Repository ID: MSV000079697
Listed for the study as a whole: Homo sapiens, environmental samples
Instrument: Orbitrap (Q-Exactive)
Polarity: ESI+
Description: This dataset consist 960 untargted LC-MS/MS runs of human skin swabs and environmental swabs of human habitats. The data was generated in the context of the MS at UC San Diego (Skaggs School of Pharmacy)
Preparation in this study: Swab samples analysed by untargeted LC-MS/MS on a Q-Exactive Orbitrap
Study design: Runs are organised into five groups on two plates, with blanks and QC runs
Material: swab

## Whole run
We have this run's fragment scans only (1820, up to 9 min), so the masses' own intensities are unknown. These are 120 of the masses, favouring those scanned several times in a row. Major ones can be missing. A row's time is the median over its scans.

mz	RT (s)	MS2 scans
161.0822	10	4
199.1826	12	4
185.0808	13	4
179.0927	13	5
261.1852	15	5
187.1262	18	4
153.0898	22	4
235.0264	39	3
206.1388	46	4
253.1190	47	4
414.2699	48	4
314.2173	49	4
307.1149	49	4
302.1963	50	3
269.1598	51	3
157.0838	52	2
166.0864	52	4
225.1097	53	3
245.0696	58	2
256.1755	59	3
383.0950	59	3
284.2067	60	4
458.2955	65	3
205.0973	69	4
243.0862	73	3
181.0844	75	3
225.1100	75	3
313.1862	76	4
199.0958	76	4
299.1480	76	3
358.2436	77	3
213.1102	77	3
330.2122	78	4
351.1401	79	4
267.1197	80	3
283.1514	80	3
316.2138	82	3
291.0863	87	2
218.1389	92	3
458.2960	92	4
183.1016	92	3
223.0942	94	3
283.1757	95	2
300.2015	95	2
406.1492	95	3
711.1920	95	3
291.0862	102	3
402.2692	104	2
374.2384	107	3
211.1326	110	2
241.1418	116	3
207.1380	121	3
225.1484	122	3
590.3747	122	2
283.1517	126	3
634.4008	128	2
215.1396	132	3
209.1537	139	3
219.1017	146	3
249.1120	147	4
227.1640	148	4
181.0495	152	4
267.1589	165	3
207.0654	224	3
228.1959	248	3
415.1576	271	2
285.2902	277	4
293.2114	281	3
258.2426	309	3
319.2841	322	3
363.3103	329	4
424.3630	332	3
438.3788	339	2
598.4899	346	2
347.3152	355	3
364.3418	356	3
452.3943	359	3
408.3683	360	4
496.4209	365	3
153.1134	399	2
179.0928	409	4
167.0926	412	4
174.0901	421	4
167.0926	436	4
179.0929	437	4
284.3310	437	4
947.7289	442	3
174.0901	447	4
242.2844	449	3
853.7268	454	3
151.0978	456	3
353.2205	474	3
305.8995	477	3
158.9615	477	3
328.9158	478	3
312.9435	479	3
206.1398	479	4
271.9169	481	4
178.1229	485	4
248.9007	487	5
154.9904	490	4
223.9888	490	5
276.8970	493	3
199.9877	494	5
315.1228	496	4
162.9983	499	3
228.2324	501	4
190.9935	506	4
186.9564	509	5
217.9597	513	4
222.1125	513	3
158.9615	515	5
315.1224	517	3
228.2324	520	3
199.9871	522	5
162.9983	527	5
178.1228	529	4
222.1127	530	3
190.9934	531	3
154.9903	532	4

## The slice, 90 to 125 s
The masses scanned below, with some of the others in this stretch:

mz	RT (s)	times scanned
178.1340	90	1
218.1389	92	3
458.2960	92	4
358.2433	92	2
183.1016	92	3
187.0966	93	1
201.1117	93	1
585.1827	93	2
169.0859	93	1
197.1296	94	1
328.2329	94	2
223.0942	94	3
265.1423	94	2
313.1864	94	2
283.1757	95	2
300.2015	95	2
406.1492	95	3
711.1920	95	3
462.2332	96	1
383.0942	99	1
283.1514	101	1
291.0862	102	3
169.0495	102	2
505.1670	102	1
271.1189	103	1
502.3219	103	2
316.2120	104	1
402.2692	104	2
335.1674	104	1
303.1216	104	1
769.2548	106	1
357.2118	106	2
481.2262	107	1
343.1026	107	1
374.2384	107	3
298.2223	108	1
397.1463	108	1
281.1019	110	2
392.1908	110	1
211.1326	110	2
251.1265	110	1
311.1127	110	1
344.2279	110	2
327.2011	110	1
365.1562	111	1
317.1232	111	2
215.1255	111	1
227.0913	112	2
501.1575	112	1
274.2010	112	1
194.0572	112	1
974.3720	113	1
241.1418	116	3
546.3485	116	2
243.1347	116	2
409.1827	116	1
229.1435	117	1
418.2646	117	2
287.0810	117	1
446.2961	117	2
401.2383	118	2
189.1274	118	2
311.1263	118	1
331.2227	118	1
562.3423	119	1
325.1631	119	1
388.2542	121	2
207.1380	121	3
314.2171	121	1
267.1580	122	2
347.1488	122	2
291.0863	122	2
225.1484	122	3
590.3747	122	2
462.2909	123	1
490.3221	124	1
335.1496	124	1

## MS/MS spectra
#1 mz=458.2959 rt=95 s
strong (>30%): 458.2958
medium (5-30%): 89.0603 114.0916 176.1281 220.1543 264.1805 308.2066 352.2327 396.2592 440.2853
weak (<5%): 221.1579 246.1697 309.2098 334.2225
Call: Tentative composition C20H44NO10+.
Annotated peaks:
- 89.0603 C4H9O2+
- 114.0916 C6H12NO+
- 176.1281 C8H18NO3+
- 220.1543 C10H22NO4+
- 246.1697 C12H24NO4+
- 264.1805 C12H26NO5+
- 308.2066 C14H30NO6+
- 352.2327 C16H34NO7+
- 396.2592 C18H38NO8+
- 440.2853 C20H42NO9+
- 458.2958 precursor

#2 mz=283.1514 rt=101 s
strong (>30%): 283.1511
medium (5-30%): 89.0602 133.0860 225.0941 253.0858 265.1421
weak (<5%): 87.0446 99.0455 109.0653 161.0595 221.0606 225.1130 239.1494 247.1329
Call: Tentative composition C13H24NaO5+.

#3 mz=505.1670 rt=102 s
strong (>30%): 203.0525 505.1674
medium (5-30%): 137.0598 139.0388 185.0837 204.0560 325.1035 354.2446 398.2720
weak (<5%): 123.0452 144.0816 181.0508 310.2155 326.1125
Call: [M+Na]+ of C23H30O11; a weak lead is Hovetrichoside A, COc1cc(C(CO)C(OC2OC(CO)C(O)C(O)C2O)c2ccc(O)c(OC)c2)ccc1O or something close to it.
Annotated peaks:
- 137.0598 C8H9O2+
- 139.0388 C7H7O3+
- 203.0525 C6H12NaO6+
- 505.1674 precursor

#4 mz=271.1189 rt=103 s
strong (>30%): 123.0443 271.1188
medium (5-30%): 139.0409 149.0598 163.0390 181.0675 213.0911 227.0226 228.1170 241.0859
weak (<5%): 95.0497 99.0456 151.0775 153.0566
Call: Candidate ion formulas, none certain: C14H15N4O2+, score 0.16. Fragments with one fitting formula: 123.0443 C7H7O2+, 95.0497 C6H7O+.

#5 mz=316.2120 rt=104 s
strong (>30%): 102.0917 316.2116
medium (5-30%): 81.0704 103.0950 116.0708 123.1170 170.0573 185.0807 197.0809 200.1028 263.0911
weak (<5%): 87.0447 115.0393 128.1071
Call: C16H30NO5+; most likely C16H29NO5 as [M+H]+. No structure assigned.
Structure candidates for C16H29NO5 [M+H]+, most likely first:
- COC(=O)CCC(=O)OCCN1C(C)(C)CC(O)CC1(C)C (0.13)
- other (0.87)
Annotated peaks:
- 81.0704 C6H9+
- 87.0447 C4H7O2+
- 102.0917 C5H12NO+
- 115.0393 C5H7O3+
- 116.0708 C5H10NO2+
- 123.1170 C9H15+
- 128.1071 C7H14NO+
- 185.0807 C9H13O4+
- 316.2116 precursor

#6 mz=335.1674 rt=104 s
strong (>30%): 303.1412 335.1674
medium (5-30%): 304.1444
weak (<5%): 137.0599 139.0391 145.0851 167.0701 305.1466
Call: Candidate ion formulas, none certain: C19H27O3S+, score 0.39. Neutral losses: CH4O to 303.1412.

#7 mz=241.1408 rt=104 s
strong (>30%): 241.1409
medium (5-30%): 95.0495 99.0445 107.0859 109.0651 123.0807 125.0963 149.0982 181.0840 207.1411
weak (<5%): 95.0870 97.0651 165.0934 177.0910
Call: Tentative composition C11H22NaO4+.
Annotated peaks:
- 95.0495 C6H7O+
- 97.0651 C6H9O+
- 99.0445 C5H7O2+
- 107.0859 C8H11+
- 109.0651 C7H9O+
- 123.0807 C8H11O+
- 125.0963 C8H13O+
- 181.0840 C8H14NaO3+
- 241.1409 precursor

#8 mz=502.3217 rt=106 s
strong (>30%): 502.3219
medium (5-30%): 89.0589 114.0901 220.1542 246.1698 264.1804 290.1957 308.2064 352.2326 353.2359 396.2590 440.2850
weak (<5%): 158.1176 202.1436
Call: C22H48NO11+; most likely C22H47NO11 as [M+H]+. No structure assigned. Likely class: Benzene and substituted derivatives.
Structure candidates for C22H47NO11 [M+H]+, most likely first:
- OCCOCCOCCOCCN(CCOCCOCCO)CCOCCOCCOCCO (in silico) (0.16)
- OCCOCCOCCOCCOCCNCCOCCOCCOCCOCCOCCO (0.04)
- other (0.80)
Annotated peaks:
- 89.0589 C4H9O2+
- 158.1176 C8H16NO2+
- 202.1436 C10H20NO3+
- 220.1542 C10H22NO4+
- 246.1698 C12H24NO4+
- 264.1804 C12H26NO5+
- 308.2064 C14H30NO6+
- 352.2326 C16H34NO7+
- 396.2590 C18H38NO8+
- 440.2850 C20H42NO9+
- 502.3219 precursor

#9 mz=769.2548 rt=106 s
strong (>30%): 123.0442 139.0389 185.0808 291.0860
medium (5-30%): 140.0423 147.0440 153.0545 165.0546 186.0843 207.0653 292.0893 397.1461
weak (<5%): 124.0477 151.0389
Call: Tentative composition C35H45O19+.
Annotated peaks:
- 123.0442 C7H7O2+
- 139.0389 C7H7O3+
- 147.0440 C9H7O2+
- 153.0545 C8H9O3+
- 165.0546 C9H9O3+
- 185.0808 C9H13O4+
- 207.0653 C11H11O4+
- 291.0860 C15H15O6+

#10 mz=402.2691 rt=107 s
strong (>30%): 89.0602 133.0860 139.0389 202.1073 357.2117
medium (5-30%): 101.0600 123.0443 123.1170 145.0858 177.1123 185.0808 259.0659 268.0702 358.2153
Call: Tentative composition C17H40NO9+.
Annotated peaks:
- 89.0602 C4H9O2+
- 101.0600 C5H9O2+
- 123.0443 C7H7O2+
- 123.1170 C9H15+
- 139.0389 C7H7O3+
- 145.0858 C7H13O3+
- 177.1123 C8H17O4+
- 185.0808 C9H13O4+
- 202.1073 C9H16NO4+
- 357.2117 C15H33O9+

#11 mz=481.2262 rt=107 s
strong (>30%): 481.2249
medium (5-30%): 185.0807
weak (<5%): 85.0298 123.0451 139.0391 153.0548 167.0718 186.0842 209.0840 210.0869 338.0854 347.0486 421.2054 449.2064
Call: Tentative composition C19H38NaO12+. This ion alone may not settle the call.
Annotated peaks:
- 123.0451 C7H7O2+
- 139.0391 C7H7O3+
- 153.0548 C8H9O3+
- 185.0807 C9H13O4+
- 421.2054 C17H34NaO10+
- 481.2249 precursor

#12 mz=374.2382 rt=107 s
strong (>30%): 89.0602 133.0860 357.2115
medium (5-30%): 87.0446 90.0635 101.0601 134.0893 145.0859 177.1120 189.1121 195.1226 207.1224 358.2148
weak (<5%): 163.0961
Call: C15H36NO9+; most likely C15H32O9 as [M+NH4]+. No structure assigned. Likely class: Glycerolipids.
Structure candidates for C15H32O9 [M+NH4]+, most likely first:
- 1,3-bis[2-[2-(2-hydroxyethoxy)ethoxy]ethoxy]propan-2-ol, OCCOCCOCCOCC(O)COCCOCCOCCO (0.32)
- OCCOCCOCC(COCCOCCO)OCCOCCO (0.07)
- OCCOCCOCCOCCOCCOCCOCC(O)CO (0.04)
- other (0.57)
Annotated peaks:
- 87.0446 C4H7O2+
- 89.0602 C4H9O2+
- 101.0601 C5H9O2+
- 145.0859 C7H13O3+
- 163.0961 C7H15O4+
- 177.1120 C8H17O4+
- 189.1121 C9H17O4+
- 195.1226 C8H19O5+
- 357.2115 C15H33O9+

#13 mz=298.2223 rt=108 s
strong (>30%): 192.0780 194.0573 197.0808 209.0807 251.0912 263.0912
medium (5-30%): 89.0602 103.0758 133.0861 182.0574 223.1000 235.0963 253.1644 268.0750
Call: Ion formula C13H32NO6+; adduct and structure open. A better scan would help confirm this. Much of the strong signal is not assigned to this ion.

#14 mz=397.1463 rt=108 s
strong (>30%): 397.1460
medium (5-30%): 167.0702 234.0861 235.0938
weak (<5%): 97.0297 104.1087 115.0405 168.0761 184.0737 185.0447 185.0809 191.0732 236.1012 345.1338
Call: C17H26NaO9+; most likely C17H26O9 as [M+Na]+. No structure assigned.
Structure candidates for C17H26O9 [M+Na]+, most likely first:
- Dihydrosyringin, COc1cc(CCCO)cc(OC)c1OC1OC(CO)C(O)C(O)C1O (0.25)
- other (0.75)
Annotated peaks:
- 167.0702 C9H11O3+
- 185.0447 C8H9O5+
- 185.0809 C9H13O4+
- 234.0861 C11H15NaO4+•
- 235.0938 C11H16NaO4+
- 397.1460 precursor

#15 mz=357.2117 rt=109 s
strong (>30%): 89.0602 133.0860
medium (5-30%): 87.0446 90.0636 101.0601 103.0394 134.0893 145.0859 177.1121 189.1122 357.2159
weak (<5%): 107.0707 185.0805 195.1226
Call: Elutes with scan 12, and together they fit one molecule, C15H32O9, as [M+NH4]+ there and [M+H]+ here. The ion is then C15H33O9+.
Annotated peaks:
- 87.0446 C4H7O2+
- 89.0602 C4H9O2+
- 101.0601 C5H9O2+
- 103.0394 C4H7O3+
- 145.0859 C7H13O3+
- 177.1121 C8H17O4+
- 189.1122 C9H17O4+
- 195.1226 C8H19O5+
- 357.2159 precursor

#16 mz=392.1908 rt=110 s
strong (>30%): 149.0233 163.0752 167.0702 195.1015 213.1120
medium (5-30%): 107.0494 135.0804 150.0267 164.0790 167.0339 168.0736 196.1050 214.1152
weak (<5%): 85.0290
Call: Elutes with scan 14, and together they fit one molecule, C17H26O9, as [M+Na]+ there and [M+NH4]+ here. [M+NH4]+ of C17H26O9; a weak lead is Dihydrosyringin, COc1cc(CCCO)cc(OC)c1OC1OC(CO)C(O)C(O)C1O or something close to it.
Annotated peaks:
- 85.0290 C4H5O2+
- 107.0494 C7H7O+
- 135.0804 C9H11O+
- 149.0233 C8H5O3+
- 163.0752 C10H11O2+
- 167.0339 C8H7O4+
- 167.0702 C9H11O3+
- 195.1015 C11H15O3+
- 213.1120 C11H17O4+

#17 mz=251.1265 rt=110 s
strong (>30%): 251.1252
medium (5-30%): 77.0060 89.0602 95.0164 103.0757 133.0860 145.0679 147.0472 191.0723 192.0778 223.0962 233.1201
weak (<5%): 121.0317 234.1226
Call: Tentative composition C12H20NaO4+. A better scan would help confirm this.

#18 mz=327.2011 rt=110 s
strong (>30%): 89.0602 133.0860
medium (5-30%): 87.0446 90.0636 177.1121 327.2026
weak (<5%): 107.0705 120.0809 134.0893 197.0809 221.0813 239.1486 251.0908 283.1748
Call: C14H30O8, seen as [M+H]+; assigned to heptaethylene glycol, OCCOCCOCCOCCOCCOCCOCCO.
Structure candidates for C14H30O8 [M+H]+, most likely first:
- heptaethylene glycol, OCCOCCOCCOCCOCCOCCOCCO (0.96)
- other (0.04)
Annotated peaks:
- 87.0446 C4H7O2+
- 89.0602 C4H9O2+
- 177.1121 C8H17O4+
- 327.2026 precursor

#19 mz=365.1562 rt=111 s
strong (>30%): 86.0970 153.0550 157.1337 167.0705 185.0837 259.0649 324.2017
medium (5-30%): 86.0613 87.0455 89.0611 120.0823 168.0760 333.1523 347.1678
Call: Appears at about the same time as scan 18, and the two masses fit one molecule, C14H30O8, as [M+H]+ there and [M+K]+ here. Going by this scan only: Fragments with one fitting formula: 157.1337 C8H17N2O+, 153.0550 C8H9O3+, 86.0970 C5H12N+. Often a marker: 86.0970 (leucine or isoleucine immonium); isomers are possible.

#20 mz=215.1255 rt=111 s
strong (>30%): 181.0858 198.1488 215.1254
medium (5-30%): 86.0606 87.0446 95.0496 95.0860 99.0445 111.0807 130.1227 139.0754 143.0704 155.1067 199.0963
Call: Ion formula C7H15N6O2+; adduct and structure open. Possibly formed in the source.

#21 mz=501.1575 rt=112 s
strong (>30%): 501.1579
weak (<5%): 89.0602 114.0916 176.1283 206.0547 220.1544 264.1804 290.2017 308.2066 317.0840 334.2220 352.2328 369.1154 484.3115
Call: Ion formula C20H30NaO13+; adduct and structure open. A better scan would help confirm this.

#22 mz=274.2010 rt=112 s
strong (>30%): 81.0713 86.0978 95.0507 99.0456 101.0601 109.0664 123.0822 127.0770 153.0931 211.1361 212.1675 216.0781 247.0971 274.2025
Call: Tentative composition C14H28NO4+. A better scan would help confirm this. Much of the strong signal is not assigned to this ion.

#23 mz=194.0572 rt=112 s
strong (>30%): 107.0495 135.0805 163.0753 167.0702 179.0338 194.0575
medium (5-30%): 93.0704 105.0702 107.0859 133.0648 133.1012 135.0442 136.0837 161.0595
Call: Unassigned.

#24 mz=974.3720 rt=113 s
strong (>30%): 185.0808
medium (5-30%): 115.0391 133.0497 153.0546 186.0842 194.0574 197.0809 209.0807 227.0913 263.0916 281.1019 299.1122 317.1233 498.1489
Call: Tentative composition C40H64NO26+.
Annotated peaks:
- 115.0391 C5H7O3+
- 133.0497 C5H9O4+
- 153.0546 C8H9O3+
- 185.0808 C9H13O4+
- 197.0809 C10H13O4+
- 209.0807 C11H13O4+
- 227.0913 C11H15O5+
- 263.0916 C14H15O5+
- 281.1019 C14H17O6+
- 299.1122 C14H19O7+
- 317.1233 C14H21O8+
- 498.1489 C36H20NO2+

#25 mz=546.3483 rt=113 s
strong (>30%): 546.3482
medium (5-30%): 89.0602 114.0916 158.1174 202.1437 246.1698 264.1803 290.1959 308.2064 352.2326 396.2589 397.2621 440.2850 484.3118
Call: C24H52NO12+; most likely C24H51NO12 as [M+H]+. No structure assigned.
Structure candidates for C24H51NO12 [M+H]+, most likely first:
- OCCOCCOCCOCCN(CCOCCOCCOCCO)CCOCCOCCOCCO (0.10)
- other (0.90)
Annotated peaks:
- 89.0602 C4H9O2+
- 114.0916 C6H12NO+
- 158.1174 C8H16NO2+
- 202.1437 C10H20NO3+
- 246.1698 C12H24NO4+
- 264.1803 C12H26NO5+
- 290.1959 C14H28NO5+
- 308.2064 C14H30NO6+
- 352.2326 C16H34NO7+
- 396.2589 C18H38NO8+
- 440.2850 C20H42NO9+
- 484.3118 C22H46NO10+
- 546.3482 precursor

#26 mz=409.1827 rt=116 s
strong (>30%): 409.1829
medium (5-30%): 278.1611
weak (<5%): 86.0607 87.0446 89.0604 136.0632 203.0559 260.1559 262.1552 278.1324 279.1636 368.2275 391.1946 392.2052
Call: Fragments with one fitting formula: 89.0604 C4H9O2+, 87.0446 C4H7O2+, 86.0607 C4H8NO+.

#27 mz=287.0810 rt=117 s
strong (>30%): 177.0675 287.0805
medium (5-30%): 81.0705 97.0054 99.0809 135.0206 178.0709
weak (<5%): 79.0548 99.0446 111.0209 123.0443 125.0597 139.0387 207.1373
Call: [M+H]+ of C9H20O6P2; a weak lead is CCC1(COP(C)(=O)OC)COP(C)(=O)OC1 or something close to it.
Structure candidates for C9H20O6P2 [M+H]+, most likely first:
- CCC1(COP(C)(=O)OC)COP(C)(=O)OC1 (0.38)
- COP1(=O)OC(C)(P(=O)(OC)OC)CC1(C)C (0.06)
- other (0.56)
Annotated peaks:
- 81.0705 C6H9+
- 97.0054 CH6O3P+
- 99.0809 C6H11O+
- 111.0209 C2H8O3P+
- 123.0443 C7H7O2+
- 135.0206 C4H8O3P+
- 177.0675 C7H14O3P+
- 287.0805 precursor

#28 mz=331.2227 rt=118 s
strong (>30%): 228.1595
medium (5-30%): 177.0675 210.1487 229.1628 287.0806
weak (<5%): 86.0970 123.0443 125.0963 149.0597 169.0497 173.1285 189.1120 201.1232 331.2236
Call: Candidate ion formulas, none certain: C16H31N2O5+, score 0.16.

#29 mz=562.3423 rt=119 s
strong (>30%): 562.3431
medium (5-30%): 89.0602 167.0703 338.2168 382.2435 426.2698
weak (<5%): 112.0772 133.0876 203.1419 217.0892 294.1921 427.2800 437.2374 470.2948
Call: Fragments with one fitting formula: 89.0602 C4H9O2+. Often a marker: 89.0602 (polyethylene glycol unit); isomers are possible.

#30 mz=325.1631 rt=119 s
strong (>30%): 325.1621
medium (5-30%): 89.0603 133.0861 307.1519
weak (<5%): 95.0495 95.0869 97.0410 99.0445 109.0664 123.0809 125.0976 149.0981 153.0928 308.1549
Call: Tentative composition C15H26NaO6+.

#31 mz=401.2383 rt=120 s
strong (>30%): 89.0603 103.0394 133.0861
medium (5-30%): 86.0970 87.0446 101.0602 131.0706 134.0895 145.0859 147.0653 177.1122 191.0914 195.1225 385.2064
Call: Ion formula C17H37O10+; adduct and structure open.
Annotated peaks:
- 87.0446 C4H7O2+
- 89.0603 C4H9O2+
- 101.0602 C5H9O2+
- 103.0394 C4H7O3+
- 131.0706 C6H11O3+
- 145.0859 C7H13O3+
- 147.0653 C6H11O4+
- 177.1122 C8H17O4+
- 191.0914 C8H15O5+
- 195.1225 C8H19O5+
- 385.2064 C16H33O10+

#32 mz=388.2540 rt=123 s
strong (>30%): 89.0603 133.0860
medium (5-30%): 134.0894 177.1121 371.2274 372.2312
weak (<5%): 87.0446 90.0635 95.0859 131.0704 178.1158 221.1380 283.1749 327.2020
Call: [M+NH4]+ of C16H34O9, probably Octaethylene glycol, OCCOCCOCCOCCOCCOCCOCCOCCO. Likely class: Organooxygen compounds.
Structure candidates for C16H34O9 [M+NH4]+, most likely first:
- Octaethylene glycol, OCCOCCOCCOCCOCCOCCOCCOCCO (0.90)
- other (0.10)
Annotated peaks:
- 89.0603 C4H9O2+
- 177.1121 C8H17O4+
- 371.2274 C16H35O9+

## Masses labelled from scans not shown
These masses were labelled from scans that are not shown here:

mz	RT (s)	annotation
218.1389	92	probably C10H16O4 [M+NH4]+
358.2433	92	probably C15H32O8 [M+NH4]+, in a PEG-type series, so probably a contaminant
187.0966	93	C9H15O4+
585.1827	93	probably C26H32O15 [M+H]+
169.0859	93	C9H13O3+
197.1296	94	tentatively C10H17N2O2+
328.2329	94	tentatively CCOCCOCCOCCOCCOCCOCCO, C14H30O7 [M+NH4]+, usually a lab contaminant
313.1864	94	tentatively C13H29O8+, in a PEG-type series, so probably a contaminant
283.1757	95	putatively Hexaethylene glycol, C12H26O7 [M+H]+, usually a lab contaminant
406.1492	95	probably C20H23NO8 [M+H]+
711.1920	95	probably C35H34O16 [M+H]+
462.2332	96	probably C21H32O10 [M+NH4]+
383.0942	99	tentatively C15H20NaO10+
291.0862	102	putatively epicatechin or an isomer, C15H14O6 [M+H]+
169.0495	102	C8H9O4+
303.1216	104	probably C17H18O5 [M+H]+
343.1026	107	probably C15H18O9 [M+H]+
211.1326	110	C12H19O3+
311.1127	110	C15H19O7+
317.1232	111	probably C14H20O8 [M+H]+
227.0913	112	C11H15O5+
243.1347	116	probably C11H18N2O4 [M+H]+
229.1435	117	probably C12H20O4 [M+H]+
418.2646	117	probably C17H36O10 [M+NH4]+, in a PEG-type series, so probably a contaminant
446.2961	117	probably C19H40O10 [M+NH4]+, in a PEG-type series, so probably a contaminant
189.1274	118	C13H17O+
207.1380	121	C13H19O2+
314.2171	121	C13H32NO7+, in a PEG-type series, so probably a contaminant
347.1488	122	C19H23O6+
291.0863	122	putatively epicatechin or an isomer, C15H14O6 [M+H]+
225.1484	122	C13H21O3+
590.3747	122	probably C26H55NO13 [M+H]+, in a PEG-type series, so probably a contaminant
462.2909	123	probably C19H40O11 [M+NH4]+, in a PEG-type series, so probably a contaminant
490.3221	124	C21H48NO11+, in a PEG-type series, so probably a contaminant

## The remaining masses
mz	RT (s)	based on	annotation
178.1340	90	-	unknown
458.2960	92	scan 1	tentatively C20H44NO10+, in a PEG-type series, so probably a contaminant
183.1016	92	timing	probably [M+H-H2O]+ of the molecule that gives 218.1389 (C10H16O4)
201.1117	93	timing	probably [M+H]+ of the molecule that gives 218.1389 (C10H16O4)
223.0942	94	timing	probably [M+Na]+ of the molecule that gives 218.1389 (C10H16O4)
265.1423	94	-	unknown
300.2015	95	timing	probably [M+NH4]+ of the molecule that gives 283.1757 (putatively Hexaethylene glycol), usually a lab contaminant
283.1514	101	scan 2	tentatively C13H24NaO5+
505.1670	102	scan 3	tentatively Hovetrichoside A or an isomer, C23H30O11 [M+Na]+
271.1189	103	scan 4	unknown
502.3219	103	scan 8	probably C22H47NO11 [M+H]+, in a PEG-type series, so probably a contaminant
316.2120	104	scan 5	probably C16H29NO5 [M+H]+
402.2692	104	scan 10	tentatively C17H40NO9+, in a PEG-type series, so probably a contaminant
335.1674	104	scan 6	unknown
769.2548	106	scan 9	tentatively C35H45O19+
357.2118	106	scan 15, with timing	probably [M+H]+ of the molecule that gives 374.2384 (C15H32O9), in a PEG-type series, so probably a contaminant
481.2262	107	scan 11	tentatively C19H38NaO12+
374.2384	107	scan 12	probably C15H32O9 [M+NH4]+, in a PEG-type series, so probably a contaminant
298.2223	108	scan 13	probably C13H32NO6+ (the spectrum may be mixed)
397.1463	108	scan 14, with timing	probably [M+Na]+ of the molecule that gives 392.1908 (tentatively Dihydrosyringin or an isomer)
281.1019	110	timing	probably [M+H-2H2O]+ of the molecule that gives 317.1232 (C14H20O8)
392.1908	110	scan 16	tentatively Dihydrosyringin or an isomer, C17H26O9 [M+NH4]+
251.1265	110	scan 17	tentatively C12H20NaO4+
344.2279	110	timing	probably [M+NH4]+ of the molecule that gives 327.2011 (heptaethylene glycol), usually a lab contaminant
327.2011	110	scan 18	heptaethylene glycol, C14H30O8 [M+H]+, usually a lab contaminant
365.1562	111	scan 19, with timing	probably [M+K]+ of the molecule that gives 327.2011 (heptaethylene glycol), usually a lab contaminant
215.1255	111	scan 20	probably C7H15N6O2+
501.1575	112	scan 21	probably C20H30NaO13+
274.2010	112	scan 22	tentatively C14H28NO4+ (the spectrum may be mixed)
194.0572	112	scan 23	unknown
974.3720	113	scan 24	tentatively C40H64NO26+
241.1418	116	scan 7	tentatively C11H22NaO4+
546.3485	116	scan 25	probably C24H51NO12 [M+H]+, in a PEG-type series, so probably a contaminant
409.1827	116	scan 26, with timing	probably [M+K]+ of the molecule that gives 388.2542 (likely Octaethylene glycol), usually a lab contaminant
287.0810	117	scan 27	tentatively CCC1(COP(C)(=O)OC)COP(C)(=O)OC1 or an isomer, C9H20O6P2 [M+H]+, usually a lab contaminant
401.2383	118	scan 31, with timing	probably [M+H]+ of the molecule that gives 418.2646 (C17H36O10), in a PEG-type series, so probably a contaminant
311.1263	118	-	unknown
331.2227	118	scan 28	unknown
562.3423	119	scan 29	unknown
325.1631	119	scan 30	tentatively C15H26NaO6+
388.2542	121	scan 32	likely Octaethylene glycol, C16H34O9 [M+NH4]+, usually a lab contaminant
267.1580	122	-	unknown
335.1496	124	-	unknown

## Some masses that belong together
- At 92 s, 4 masses probably come from one molecule, C10H16O4: 218.1389 [M+NH4]+, 201.1117 [M+H]+, 223.0942 [M+Na]+ and 183.1016 [M+H-H2O]+.
- At 95 s, 2 masses probably come from one molecule, putatively Hexaethylene glycol (C12H26O7), usually a lab contaminant: 283.1757 [M+H]+ and 300.2015 [M+NH4]+.
- At 107 s, 2 masses probably come from one molecule, C15H32O9, in a PEG-type series, so probably a contaminant: 374.2384 [M+NH4]+ and 357.2118 [M+H]+.
- At 110 s, 2 masses probably come from one molecule, tentatively Dihydrosyringin or an isomer (C17H26O9): 392.1908 [M+NH4]+ and 397.1463 [M+Na]+.
- At 110 s, 3 masses probably come from one molecule, heptaethylene glycol (C14H30O8), usually a lab contaminant: 327.2011 [M+H]+, 344.2279 [M+NH4]+ and 365.1562 [M+K]+.
- At 111 s, 2 masses probably come from one molecule, C14H20O8: 317.1232 [M+H]+ and 281.1019 [M+H-2H2O]+.
- At 117 s, 2 masses probably come from one molecule, C17H36O10, in a PEG-type series, so probably a contaminant: 418.2646 [M+NH4]+ and 401.2383 [M+H]+.
- At 121 s, 2 masses probably come from one molecule, likely Octaethylene glycol (C16H34O9), usually a lab contaminant: 388.2542 [M+NH4]+ and 409.1827 [M+K]+.